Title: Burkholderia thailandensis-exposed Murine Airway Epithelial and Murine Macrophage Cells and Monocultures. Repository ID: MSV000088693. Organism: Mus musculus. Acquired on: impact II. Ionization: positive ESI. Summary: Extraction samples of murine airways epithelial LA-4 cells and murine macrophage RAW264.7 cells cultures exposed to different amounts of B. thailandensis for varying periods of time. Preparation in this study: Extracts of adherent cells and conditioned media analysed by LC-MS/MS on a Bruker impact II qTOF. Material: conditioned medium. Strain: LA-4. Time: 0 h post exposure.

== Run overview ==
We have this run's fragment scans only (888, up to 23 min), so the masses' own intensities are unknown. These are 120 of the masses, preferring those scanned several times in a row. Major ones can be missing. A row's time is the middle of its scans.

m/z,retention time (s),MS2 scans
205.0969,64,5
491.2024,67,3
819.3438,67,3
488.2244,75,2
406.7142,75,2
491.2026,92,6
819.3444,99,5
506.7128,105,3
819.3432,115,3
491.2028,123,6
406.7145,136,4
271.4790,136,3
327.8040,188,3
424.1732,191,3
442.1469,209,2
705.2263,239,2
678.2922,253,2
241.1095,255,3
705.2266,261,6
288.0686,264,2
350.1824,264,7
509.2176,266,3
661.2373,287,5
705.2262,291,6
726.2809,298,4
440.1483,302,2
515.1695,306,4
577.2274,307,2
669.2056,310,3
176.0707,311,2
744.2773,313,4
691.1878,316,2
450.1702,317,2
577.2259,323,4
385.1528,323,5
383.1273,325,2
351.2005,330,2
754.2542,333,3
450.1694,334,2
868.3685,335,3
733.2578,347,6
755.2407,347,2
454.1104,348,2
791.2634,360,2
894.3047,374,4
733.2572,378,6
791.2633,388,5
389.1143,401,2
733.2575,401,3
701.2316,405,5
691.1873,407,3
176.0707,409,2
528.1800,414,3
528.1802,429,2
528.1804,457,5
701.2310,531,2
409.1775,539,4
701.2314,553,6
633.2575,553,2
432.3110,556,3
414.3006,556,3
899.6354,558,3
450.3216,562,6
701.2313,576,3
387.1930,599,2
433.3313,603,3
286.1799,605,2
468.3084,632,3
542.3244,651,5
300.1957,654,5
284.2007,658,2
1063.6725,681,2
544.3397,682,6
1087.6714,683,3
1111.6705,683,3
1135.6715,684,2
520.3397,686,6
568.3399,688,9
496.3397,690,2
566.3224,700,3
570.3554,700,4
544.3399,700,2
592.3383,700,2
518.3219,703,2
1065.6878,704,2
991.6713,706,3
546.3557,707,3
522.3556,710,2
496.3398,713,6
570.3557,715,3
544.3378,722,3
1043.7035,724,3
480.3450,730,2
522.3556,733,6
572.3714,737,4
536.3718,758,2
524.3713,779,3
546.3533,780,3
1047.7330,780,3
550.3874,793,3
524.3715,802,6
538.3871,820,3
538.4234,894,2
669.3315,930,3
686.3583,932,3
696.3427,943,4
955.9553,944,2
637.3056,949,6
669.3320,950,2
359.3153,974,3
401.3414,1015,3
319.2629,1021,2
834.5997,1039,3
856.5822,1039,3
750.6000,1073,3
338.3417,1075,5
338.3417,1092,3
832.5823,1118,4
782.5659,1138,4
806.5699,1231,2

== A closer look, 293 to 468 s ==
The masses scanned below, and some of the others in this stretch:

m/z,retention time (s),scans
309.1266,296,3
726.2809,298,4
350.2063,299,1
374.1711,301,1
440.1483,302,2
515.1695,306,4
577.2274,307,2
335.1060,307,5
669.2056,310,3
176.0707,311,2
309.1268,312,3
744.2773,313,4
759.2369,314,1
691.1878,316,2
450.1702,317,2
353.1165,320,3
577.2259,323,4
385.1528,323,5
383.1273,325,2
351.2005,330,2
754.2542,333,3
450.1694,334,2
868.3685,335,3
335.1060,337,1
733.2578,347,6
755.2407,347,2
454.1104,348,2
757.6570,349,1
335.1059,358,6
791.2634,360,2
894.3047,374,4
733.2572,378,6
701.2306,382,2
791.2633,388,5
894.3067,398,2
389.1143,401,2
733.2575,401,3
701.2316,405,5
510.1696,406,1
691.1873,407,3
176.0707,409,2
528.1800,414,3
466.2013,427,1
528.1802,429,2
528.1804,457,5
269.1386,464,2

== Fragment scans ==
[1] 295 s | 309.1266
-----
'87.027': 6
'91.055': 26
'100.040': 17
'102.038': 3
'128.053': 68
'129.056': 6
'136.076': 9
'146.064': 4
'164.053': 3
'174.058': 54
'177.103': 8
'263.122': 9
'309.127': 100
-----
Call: The ion is C15H21N2O3S+. Likely class: Carboxylic acids and derivatives.
Fragment ions:
  m/z 87.027 C4H7S+
  m/z 91.055 C7H7+
  m/z 100.040 C4H6NO2+
  m/z 102.038 C4H8NS+
  m/z 128.053 C6H10NS+ (C9H11NO3 lost)
  m/z 136.076 C8H10NO+ (C7H11NO2S lost)
  m/z 146.064 C6H12NOS+ (C9H9NO2 lost)
  m/z 164.053 C9H10NS+ (C6H11NO3 lost)
  m/z 174.058 C7H12NO2S+ (C8H9NO lost)
  m/z 177.103 C10H13N2O+ (C5H8O2S lost)
  m/z 263.122 C14H19N2OS+ (CH2O2 lost)
  m/z 309.127 C15H21N2O3S+ precursor

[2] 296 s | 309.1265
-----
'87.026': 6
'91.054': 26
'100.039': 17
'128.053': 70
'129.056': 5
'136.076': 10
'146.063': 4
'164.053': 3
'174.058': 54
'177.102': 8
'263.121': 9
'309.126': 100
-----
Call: The ion is C15H21N2O3S+.
Fragment ions:
  m/z 87.026 C4H7S+
  m/z 91.054 C7H7+
  m/z 100.039 C4H6NO2+
  m/z 128.053 C6H10NS+ (C9H11NO3 lost)
  m/z 136.076 C8H10NO+ (C7H11NO2S lost)
  m/z 146.063 C6H12NOS+ (C9H9NO2 lost)
  m/z 164.053 C9H10NS+ (C6H11NO3 lost)
  m/z 174.058 C7H12NO2S+ (C8H9NO lost)
  m/z 177.102 C10H13N2O+ (C5H8O2S lost)
  m/z 263.121 C14H19N2OS+ (CH2O2 lost)
  m/z 309.126 C15H21N2O3S+ precursor

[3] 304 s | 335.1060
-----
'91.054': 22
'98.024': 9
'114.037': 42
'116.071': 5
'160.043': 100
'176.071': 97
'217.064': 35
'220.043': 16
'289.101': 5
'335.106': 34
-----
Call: [M+H]+ of Penicillin G (C16H18N2O4S); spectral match. CC1(C)SC2C(NC(=O)Cc3ccccc3)C(=O)N2C1C(=O)O Isomers are not excluded.
Fragment ions:
  m/z 91.054 C7H7+ benzyl/tropylium
  m/z 98.024 C4H4NO2+
  m/z 114.037 C5H8NS+
  m/z 116.071 C5H10NO2+
  m/z 160.043 C6H10NO2S+ (C10H9NO2 lost)
  m/z 176.071 C10H10NO2+ (C6H9NO2S lost)
  m/z 217.064 C8H13N2O3S+ (C8H6O lost)
  m/z 220.043 C11H10NO2S+ (C5H9NO2 lost)
  m/z 289.101 C15H17N2O2S+ (CH2O2 lost)
  m/z 335.106 C16H19N2O4S+ precursor

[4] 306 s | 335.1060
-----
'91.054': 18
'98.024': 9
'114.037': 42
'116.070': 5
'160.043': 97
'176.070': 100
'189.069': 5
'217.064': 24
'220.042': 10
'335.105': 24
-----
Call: C16H18N2O4S, seen as [M+H]+. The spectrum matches Penicillin G, CC1(C)SC2C(NC(=O)Cc3ccccc3)C(=O)N2C1C(=O)O (MSI level 2).
Fragment ions:
  m/z 91.054 C7H7+ benzyl/tropylium
  m/z 98.024 C4H4NO2+
  m/z 114.037 C5H8NS+
  m/z 116.070 C5H10NO2+
  m/z 160.043 C6H10NO2S+ (C10H9NO2 lost)
  m/z 176.070 C10H10NO2+ (C6H9NO2S lost)
  m/z 217.064 C8H13N2O3S+ (C8H6O lost)
  m/z 220.042 C11H10NO2S+ (C5H9NO2 lost)
  m/z 335.105 C16H19N2O4S+ precursor

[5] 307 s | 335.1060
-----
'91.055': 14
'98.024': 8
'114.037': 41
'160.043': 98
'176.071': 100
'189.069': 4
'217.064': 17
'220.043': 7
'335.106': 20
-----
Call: [M+H]+, C16H18N2O4S, C(=O)(O)C1N2C(=O)C(NC(=O)Cc3ccccc3)C2SC1(C)C, Penicillin G [level 2].
Fragment ions:
  m/z 91.055 C7H7+ benzyl/tropylium
  m/z 98.024 C4H4NO2+
  m/z 114.037 C5H8NS+
  m/z 160.043 C6H10NO2S+ (C10H9NO2 lost)
  m/z 176.071 C10H10NO2+ (C6H9NO2S lost)
  m/z 189.069 C7H13N2O2S+ (C9H6O2 lost)
  m/z 217.064 C8H13N2O3S+ (C8H6O lost)
  m/z 220.043 C11H10NO2S+ (C5H9NO2 lost)
  m/z 335.106 C16H19N2O4S+ precursor

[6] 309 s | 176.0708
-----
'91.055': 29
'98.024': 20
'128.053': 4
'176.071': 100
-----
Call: The ion is C10H10NO2+. Possibly formed in the source.
Fragment ions:
  m/z 91.055 C7H7+ (C3H3NO2 lost)
  m/z 98.024 C4H4NO2+ (C6H6 lost)
  m/z 176.071 C10H10NO2+ precursor

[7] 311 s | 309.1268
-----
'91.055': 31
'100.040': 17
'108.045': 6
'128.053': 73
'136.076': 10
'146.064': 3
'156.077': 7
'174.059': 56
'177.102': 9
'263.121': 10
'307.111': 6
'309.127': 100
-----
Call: The ion is C15H21N2O3S+.
Fragment ions:
  m/z 91.055 C7H7+
  m/z 100.040 C4H6NO2+
  m/z 108.045 C6H6NO+
  m/z 128.053 C6H10NS+ (C9H11NO3 lost)
  m/z 136.076 C8H10NO+ (C7H11NO2S lost)
  m/z 146.064 C6H12NOS+ (C9H9NO2 lost)
  m/z 174.059 C7H12NO2S+ (C8H9NO lost)
  m/z 177.102 C10H13N2O+ (C5H8O2S lost)
  m/z 263.121 C14H19N2OS+ (CH2O2 lost)
  m/z 309.127 C15H21N2O3S+ precursor

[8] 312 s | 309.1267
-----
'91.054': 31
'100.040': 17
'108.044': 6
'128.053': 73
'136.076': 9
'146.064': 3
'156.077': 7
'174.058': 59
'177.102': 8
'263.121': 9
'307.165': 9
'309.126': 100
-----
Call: The ion is C15H21N2O3S+. Likely class: Carboxylic acids and derivatives.
Fragment ions:
  m/z 91.054 C7H7+
  m/z 100.040 C4H6NO2+
  m/z 108.044 C6H6NO+
  m/z 128.053 C6H10NS+ (C9H11NO3 lost)
  m/z 136.076 C8H10NO+ (C7H11NO2S lost)
  m/z 146.064 C6H12NOS+ (C9H9NO2 lost)
  m/z 174.058 C7H12NO2S+ (C8H9NO lost)
  m/z 177.102 C10H13N2O+ (C5H8O2S lost)
  m/z 263.121 C14H19N2OS+ (CH2O2 lost)
  m/z 309.126 C15H21N2O3S+ precursor

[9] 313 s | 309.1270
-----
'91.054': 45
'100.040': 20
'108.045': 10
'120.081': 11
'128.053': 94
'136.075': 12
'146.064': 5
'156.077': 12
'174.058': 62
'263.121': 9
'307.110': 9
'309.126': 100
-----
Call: The ion is C15H21N2O3S+.
Fragment ions:
  m/z 91.054 C7H7+
  m/z 100.040 C4H6NO2+
  m/z 108.045 C6H6NO+
  m/z 120.081 C8H10N+ (C7H11NO3S lost)
  m/z 128.053 C6H10NS+ (C9H11NO3 lost)
  m/z 136.075 C8H10NO+ (C7H11NO2S lost)
  m/z 146.064 C6H12NOS+ (C9H9NO2 lost)
  m/z 174.058 C7H12NO2S+ (C8H9NO lost)
  m/z 309.126 C15H21N2O3S+ precursor

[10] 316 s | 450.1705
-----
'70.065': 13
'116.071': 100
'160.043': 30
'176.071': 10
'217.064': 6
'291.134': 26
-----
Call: C21H28N3O6S+; most likely C21H27N3O6S as [M+H]+. No structure assigned.
Structure candidates for C21H27N3O6S [M+H]+, most likely first:
  0.23 CC1(C)SC(C(NC(=O)Cc2ccccc2)C(=O)N2CCCC2C(=O)O)NC1C(=O)O (in silico)
  0.77 something else
Fragment ions:
  m/z 70.065 C4H8N+
  m/z 116.071 C5H10NO2+
  m/z 160.043 C6H10NO2S+
  m/z 176.071 C10H10NO2+
  m/z 217.064 C8H13N2O3S+
  m/z 291.134 C15H19N2O4+ (C6H9NO2S lost)

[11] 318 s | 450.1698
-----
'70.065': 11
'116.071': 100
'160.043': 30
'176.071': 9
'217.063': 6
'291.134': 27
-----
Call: C21H28N3O6S+; most likely C21H27N3O6S as [M+H]+. No structure assigned. Likely class: Carboxylic acids and derivatives.
Structure candidates for C21H27N3O6S [M+H]+, most likely first:
  0.23 CC1(C)SC(C(NC(=O)Cc2ccccc2)C(=O)N2CCCC2C(=O)O)NC1C(=O)O (in silico)
  0.77 something else
Fragment ions:
  m/z 70.065 C4H8N+
  m/z 116.071 C5H10NO2+
  m/z 160.043 C6H10NO2S+
  m/z 176.071 C10H10NO2+
  m/z 291.134 C15H19N2O4+ (C6H9NO2S lost)

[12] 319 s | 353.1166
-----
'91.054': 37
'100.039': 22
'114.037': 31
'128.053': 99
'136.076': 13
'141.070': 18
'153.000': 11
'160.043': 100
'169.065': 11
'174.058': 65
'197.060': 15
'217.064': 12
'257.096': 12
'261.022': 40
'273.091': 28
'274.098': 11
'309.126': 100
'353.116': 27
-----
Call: C16H21N2O5S+; most likely C16H20N2O5S as [M+H]+. No structure assigned.
Structure candidates for C16H20N2O5S [M+H]+, most likely first:
  0.47 Benzylpenicilloic acid, CC1(C)SC(C(NC(=O)Cc2ccccc2)C(=O)O)NC1C(=O)O
  0.13 CC1(C)C(C(=O)O)N2C(=O)C(NC(=O)Cc3ccccc3)C2[SH]1O
  0.04 CC1(C)SCC(NC(=O)OCc2ccccc2)C(=O)NC1C(=O)O
  0.36 something else
Fragment ions:
  m/z 91.054 C7H7+
  m/z 100.039 C4H6NO2+
  m/z 114.037 C5H8NS+
  m/z 128.053 C6H10NS+
  m/z 136.076 C8H10NO+
  m/z 141.070 C11H9+
  m/z 153.000 C7H5O2S+
  m/z 160.043 C6H10NO2S+ (C10H11NO3 lost)
  m/z 174.058 C7H12NO2S+ (C9H9NO3 lost)
  m/z 217.064 C8H13N2O3S+ (C8H8O2 lost)
  m/z 257.096 C11H17N2O3S+ (C5H4O2 lost)
  m/z 261.022 C13H9O4S+
  m/z 273.091 C11H17N2O4S+ (C5H4O lost)
  m/z 274.098 C11H18N2O4S+•
  m/z 309.126 C15H21N2O3S+ (CO2 lost)
  m/z 353.116 C16H21N2O5S+ precursor

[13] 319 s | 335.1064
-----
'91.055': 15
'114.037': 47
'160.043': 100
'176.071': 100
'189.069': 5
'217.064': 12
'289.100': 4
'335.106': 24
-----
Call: [M+H]+ of Penicillin G (C16H18N2O4S); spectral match. CC1(C)SC2C(NC(=O)Cc3ccccc3)C(=O)N2C1C(=O)O.
Fragment ions:
  m/z 91.055 C7H7+ benzyl/tropylium
  m/z 114.037 C5H8NS+
  m/z 160.043 C6H10NO2S+ (C10H9NO2 lost)
  m/z 176.071 C10H10NO2+ (C6H9NO2S lost)
  m/z 189.069 C7H13N2O2S+ (C9H6O2 lost)
  m/z 217.064 C8H13N2O3S+ (C8H6O lost)
  m/z 289.100 C15H17N2O2S+ (CH2O2 lost)
  m/z 335.106 C16H19N2O4S+ precursor

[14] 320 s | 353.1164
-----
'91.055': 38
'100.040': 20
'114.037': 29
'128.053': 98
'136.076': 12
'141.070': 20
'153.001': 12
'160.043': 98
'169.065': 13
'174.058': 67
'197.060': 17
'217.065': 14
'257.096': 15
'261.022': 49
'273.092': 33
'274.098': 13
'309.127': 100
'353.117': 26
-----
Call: C16H21N2O5S+; most likely C16H20N2O5S as [M+H]+. No structure assigned.
Structure candidates for C16H20N2O5S [M+H]+, most likely first:
  0.47 Benzylpenicilloic acid, CC1(C)SC(C(NC(=O)Cc2ccccc2)C(=O)O)NC1C(=O)O
  0.13 CC1(C)C(C(=O)O)N2C(=O)C(NC(=O)Cc3ccccc3)C2[SH]1O
  0.04 CC1(C)SCC(NC(=O)OCc2ccccc2)C(=O)NC1C(=O)O
  0.36 something else
Fragment ions:
  m/z 91.055 C7H7+
  m/z 100.040 C4H6NO2+
  m/z 114.037 C5H8NS+
  m/z 128.053 C6H10NS+
  m/z 136.076 C8H10NO+
  m/z 141.070 C11H9+
  m/z 153.001 C7H5O2S+
  m/z 160.043 C6H10NO2S+ (C10H11NO3 lost)
  m/z 174.058 C7H12NO2S+ (C9H9NO3 lost)
  m/z 217.065 C8H13N2O3S+ (C8H8O2 lost)
  m/z 257.096 C11H17N2O3S+ (C5H4O2 lost)
  m/z 261.022 C13H9O4S+
  m/z 273.092 C11H17N2O4S+ (C5H4O lost)
  m/z 274.098 C11H18N2O4S+•
  m/z 309.127 C15H21N2O3S+ (CO2 lost)
  m/z 353.117 C16H21N2O5S+ precursor

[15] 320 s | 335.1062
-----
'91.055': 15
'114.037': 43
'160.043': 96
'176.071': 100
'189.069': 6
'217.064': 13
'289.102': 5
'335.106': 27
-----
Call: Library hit: Penicillin G; C16H18N2O4S; [M+H]+; CC1(C)SC2C(NC(=O)Cc3ccccc3)C(=O)N2C1C(=O)O. No standard was run, so an isomer is possible.
Fragment ions:
  m/z 91.055 C7H7+ benzyl/tropylium
  m/z 114.037 C5H8NS+
  m/z 160.043 C6H10NO2S+ (C10H9NO2 lost)
  m/z 176.071 C10H10NO2+ (C6H9NO2S lost)
  m/z 217.064 C8H13N2O3S+ (C8H6O lost)
  m/z 289.102 C15H17N2O2S+ (CH2O2 lost)
  m/z 335.106 C16H19N2O4S+ precursor

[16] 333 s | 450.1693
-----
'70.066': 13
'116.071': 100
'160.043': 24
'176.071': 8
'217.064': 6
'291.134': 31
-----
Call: C21H28N3O6S+; most likely C21H27N3O6S as [M+H]+. No structure assigned.
Structure candidates for C21H27N3O6S [M+H]+, most likely first:
  0.23 CC1(C)SC(C(NC(=O)Cc2ccccc2)C(=O)N2CCCC2C(=O)O)NC1C(=O)O (in silico)
  0.77 something else
Fragment ions:
  m/z 70.066 C4H8N+
  m/z 116.071 C5H10NO2+
  m/z 160.043 C6H10NO2S+
  m/z 176.071 C10H10NO2+
  m/z 291.134 C15H19N2O4+ (C6H9NO2S lost)

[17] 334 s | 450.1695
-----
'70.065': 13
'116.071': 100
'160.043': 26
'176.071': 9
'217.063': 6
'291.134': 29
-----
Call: C21H28N3O6S+; most likely C21H27N3O6S as [M+H]+. No structure assigned.
Structure candidates for C21H27N3O6S [M+H]+, most likely first:
  0.23 CC1(C)SC(C(NC(=O)Cc2ccccc2)C(=O)N2CCCC2C(=O)O)NC1C(=O)O (in silico)
  0.77 something else
Fragment ions:
  m/z 70.065 C4H8N+
  m/z 116.071 C5H10NO2+
  m/z 160.043 C6H10NO2S+
  m/z 176.071 C10H10NO2+
  m/z 291.134 C15H19N2O4+ (C6H9NO2S lost)

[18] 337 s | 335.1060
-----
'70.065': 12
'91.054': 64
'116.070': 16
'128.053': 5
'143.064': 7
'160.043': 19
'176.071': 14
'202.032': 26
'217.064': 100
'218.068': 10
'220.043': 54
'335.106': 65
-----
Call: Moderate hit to Penicillin G, CC1(C)SC2C(NC(=O)Cc3ccccc3)C(=O)N2C1C(=O)O; C16H18N2O4S as [M+H]+. The formula is firmer than the structure.
Fragment ions:
  m/z 70.065 C4H8N+
  m/z 91.054 C7H7+
  m/z 116.070 C5H10NO2+
  m/z 128.053 C6H10NS+
  m/z 143.064 C6H11N2S+ (C10H8O4 lost)
  m/z 160.043 C6H10NO2S+ (C10H9NO2 lost)
  m/z 176.071 C10H10NO2+ (C6H9NO2S lost)
  m/z 217.064 C8H13N2O3S+ (C8H6O lost)
  m/z 220.043 C11H10NO2S+ (C5H9NO2 lost)
  m/z 335.106 C16H19N2O4S+ precursor

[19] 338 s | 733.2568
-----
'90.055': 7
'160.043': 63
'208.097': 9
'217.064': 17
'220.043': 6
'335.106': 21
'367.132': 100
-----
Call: The ion is C34H45N4O10S2+. Likely class: Carboxylic acids and derivatives.
Fragment ions:
  m/z 90.055 C3H8NO2+
  m/z 160.043 C6H10NO2S+
  m/z 208.097 C11H14NO3+
  m/z 217.064 C8H13N2O3S+
  m/z 220.043 C11H10NO2S+

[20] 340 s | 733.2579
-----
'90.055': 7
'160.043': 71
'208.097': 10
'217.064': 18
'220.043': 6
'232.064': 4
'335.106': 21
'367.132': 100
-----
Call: The ion is C34H45N4O10S2+.
Fragment ions:
  m/z 90.055 C3H8NO2+
  m/z 160.043 C6H10NO2S+
  m/z 208.097 C11H14NO3+
  m/z 220.043 C11H10NO2S+
  m/z 232.064 C9H14NO4S+
  m/z 367.132 C17H23N2O5S+

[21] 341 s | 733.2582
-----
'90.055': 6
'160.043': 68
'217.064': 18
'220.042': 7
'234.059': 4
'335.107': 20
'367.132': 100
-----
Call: The ion is C34H45N4O10S2+.
Fragment ions:
  m/z 90.055 C3H8NO2+
  m/z 160.043 C6H10NO2S+
  m/z 234.059 C12H12NO2S+

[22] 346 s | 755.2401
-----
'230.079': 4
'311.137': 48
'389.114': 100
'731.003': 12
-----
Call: [2M+Na]+ of C17H22N2O5S; best candidate, uncertain: COC(=O)C(NC(=O)Cc1ccccc1)C1NC(C(=O)O)C(C)(C)S1. Another ion of the same compound would help confirm this.
Fragment ions:
  m/z 230.079 C11H13NNaO3+

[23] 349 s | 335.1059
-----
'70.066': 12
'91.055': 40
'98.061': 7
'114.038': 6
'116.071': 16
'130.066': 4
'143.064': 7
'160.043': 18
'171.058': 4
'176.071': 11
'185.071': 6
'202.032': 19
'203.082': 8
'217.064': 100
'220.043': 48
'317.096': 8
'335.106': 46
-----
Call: Penicillin G, C16H18N2O4S, [M+H]+, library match (level 2). SMILES CC1(C)SC2C(NC(=O)Cc3ccccc3)C(=O)N2C1C(=O)O.
Fragment ions:
  m/z 70.066 C4H8N+
  m/z 91.055 C7H7+ benzyl/tropylium
  m/z 98.061 C5H8NO+
  m/z 114.038 C5H8NS+
  m/z 116.071 C5H10NO2+
  m/z 130.066 C9H8N+
  m/z 143.064 C6H11N2S+ (C10H8O4 lost)
  m/z 160.043 C6H10NO2S+ (C10H9NO2 lost)
  m/z 171.058 C7H11N2OS+ (C9H8O3 lost)
  m/z 176.071 C10H10NO2+ (C6H9NO2S lost)
  m/z 203.082 C11H11N2O2+ (C5H8O2S lost)
  m/z 217.064 C8H13N2O3S+ (C8H6O lost)
  m/z 220.043 C11H10NO2S+ (C5H9NO2 lost)
  m/z 317.096 C16H17N2O3S+ (H2O lost)
  m/z 335.106 C16H19N2O4S+ precursor

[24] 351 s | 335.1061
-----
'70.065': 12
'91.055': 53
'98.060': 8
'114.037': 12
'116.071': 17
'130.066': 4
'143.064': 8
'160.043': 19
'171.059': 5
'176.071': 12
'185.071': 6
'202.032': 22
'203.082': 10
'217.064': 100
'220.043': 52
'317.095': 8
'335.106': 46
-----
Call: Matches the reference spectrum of Penicillin G. Formula C16H18N2O4S, ion [M+H]+, structure CC1(C)SC2C(NC(=O)Cc3ccccc3)C(=O)N2C1C(=O)O.
Fragment ions:
  m/z 70.065 C4H8N+
  m/z 91.055 C7H7+ benzyl/tropylium
  m/z 98.060 C5H8NO+
  m/z 114.037 C5H8NS+
  m/z 116.071 C5H10NO2+
  m/z 130.066 C9H8N+
  m/z 143.064 C6H11N2S+ (C10H8O4 lost)
  m/z 160.043 C6H10NO2S+ (C10H9NO2 lost)
  m/z 171.059 C7H11N2OS+ (C9H8O3 lost)
  m/z 176.071 C10H10NO2+ (C6H9NO2S lost)
  m/z 203.082 C11H11N2O2+ (C5H8O2S lost)
  m/z 217.064 C8H13N2O3S+ (C8H6O lost)
  m/z 220.043 C11H10NO2S+ (C5H9NO2 lost)
  m/z 317.095 C16H17N2O3S+ (H2O lost)
  m/z 335.106 C16H19N2O4S+ precursor

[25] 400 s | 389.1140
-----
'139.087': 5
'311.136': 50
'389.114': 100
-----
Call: [M+Na]+ of C17H22N2O5S; best candidate, uncertain: COC(=O)C(NC(=O)Cc1ccccc1)C1NC(C(=O)O)C(C)(C)S1. Another ion of the same compound would help confirm this.
Fragment ions:
  m/z 139.087 C7H11N2O+
  m/z 311.136 C16H20N2NaO3+ (CH2O2S lost)
  m/z 389.114 C17H22N2NaO5S+ precursor

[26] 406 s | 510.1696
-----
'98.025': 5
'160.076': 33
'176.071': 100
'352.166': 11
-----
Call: Best ion formula, uncertain: C26H28N3O6S+. Another ion of the same compound would help confirm this.
Fragment ions:
  m/z 160.076 C10H10NO+
  m/z 176.071 C10H10NO2+
  m/z 352.166 C20H22N3O3+ (C6H6O3S lost)

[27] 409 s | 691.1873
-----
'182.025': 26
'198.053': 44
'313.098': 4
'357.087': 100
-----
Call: The ion is C32H36N4NaO8S2+.
Fragment ions:
  m/z 198.053 C10H9NNaO2+

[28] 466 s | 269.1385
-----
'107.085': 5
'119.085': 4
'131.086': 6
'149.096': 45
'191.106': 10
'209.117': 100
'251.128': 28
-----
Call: The ion is C14H21O5+.
Fragment ions:
  m/z 107.085 C8H11+ (C6H10O5 lost)
  m/z 119.085 C9H11+ (C5H10O5 lost)
  m/z 131.086 C10H11+ (C4H10O5 lost)
  m/z 149.096 C10H13O+ (C4H8O4 lost)
  m/z 191.106 C12H15O2+ (C2H6O3 lost)
  m/z 209.117 C12H17O3+ (C2H4O2 lost)
  m/z 251.128 C14H19O4+ (H2O lost)

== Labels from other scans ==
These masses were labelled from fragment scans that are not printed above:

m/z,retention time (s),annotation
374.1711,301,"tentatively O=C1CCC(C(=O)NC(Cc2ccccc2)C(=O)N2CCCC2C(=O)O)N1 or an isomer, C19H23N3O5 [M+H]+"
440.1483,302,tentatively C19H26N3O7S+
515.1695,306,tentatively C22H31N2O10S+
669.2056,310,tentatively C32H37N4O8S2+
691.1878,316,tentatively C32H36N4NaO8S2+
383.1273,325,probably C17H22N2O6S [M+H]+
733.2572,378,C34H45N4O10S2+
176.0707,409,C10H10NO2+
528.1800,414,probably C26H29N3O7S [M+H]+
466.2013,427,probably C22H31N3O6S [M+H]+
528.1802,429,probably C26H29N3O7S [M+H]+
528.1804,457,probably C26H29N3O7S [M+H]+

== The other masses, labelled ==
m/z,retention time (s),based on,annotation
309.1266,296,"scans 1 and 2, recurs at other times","C15H21N2O3S+ (perhaps background, or a peak's tail)"
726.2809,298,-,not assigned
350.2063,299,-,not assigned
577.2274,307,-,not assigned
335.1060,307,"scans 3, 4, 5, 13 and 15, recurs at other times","putatively Penicillin G, C16H18N2O4S [M+H]+ (perhaps background, or a peak's tail)"
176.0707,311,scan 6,C10H10NO2+
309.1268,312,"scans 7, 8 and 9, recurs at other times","C15H21N2O3S+ (perhaps background, or a peak's tail)"
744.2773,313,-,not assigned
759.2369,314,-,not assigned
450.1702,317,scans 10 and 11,probably C21H27N3O6S [M+H]+
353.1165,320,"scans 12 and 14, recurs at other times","probably C16H20N2O5S [M+H]+ (perhaps background, or a peak's tail)"
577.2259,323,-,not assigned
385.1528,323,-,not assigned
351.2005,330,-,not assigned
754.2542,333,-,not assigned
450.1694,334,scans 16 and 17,probably C21H27N3O6S [M+H]+
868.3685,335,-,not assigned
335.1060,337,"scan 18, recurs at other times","tentatively Penicillin G or an isomer, C16H18N2O4S [M+H]+ (perhaps background, or a peak's tail)"
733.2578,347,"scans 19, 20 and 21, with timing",probably [2M+H]+ of the molecule that gives 755.2407 (C17H22N2O5S)
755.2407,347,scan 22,"tentatively COC(=O)C(NC(=O)Cc1ccccc1)C1NC(C(=O)O)C(C)(C)S1, C17H22N2O5S [2M+Na]+"
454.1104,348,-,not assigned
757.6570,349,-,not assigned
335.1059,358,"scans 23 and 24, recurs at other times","putatively Penicillin G, C16H18N2O4S [M+H]+ (perhaps background, or a peak's tail)"
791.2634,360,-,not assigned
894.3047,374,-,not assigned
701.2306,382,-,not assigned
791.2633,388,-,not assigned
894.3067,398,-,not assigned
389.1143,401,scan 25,"tentatively COC(=O)C(NC(=O)Cc1ccccc1)C1NC(C(=O)O)C(C)(C)S1, C17H22N2O5S [M+Na]+"
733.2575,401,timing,probably [2M+H]+ of the molecule that gives 389.1143 (C17H22N2O5S)
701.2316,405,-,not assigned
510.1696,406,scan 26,tentatively C26H28N3O6S+
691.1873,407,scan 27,C32H36N4NaO8S2+
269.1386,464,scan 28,C14H21O5+

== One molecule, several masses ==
- At 347 s, 2 masses probably come from one molecule, tentatively COC(=O)C(NC(=O)Cc1ccccc1)C1NC(C(=O)O)C(C)(C)S1 (C17H22N2O5S): 755.2407 [2M+Na]+ and 733.2578 [2M+H]+.
- At 401 s, 2 masses probably come from one molecule, tentatively COC(=O)C(NC(=O)Cc1ccccc1)C1NC(C(=O)O)C(C)(C)S1 (C17H22N2O5S): 389.1143 [M+Na]+ and 733.2575 [2M+H]+.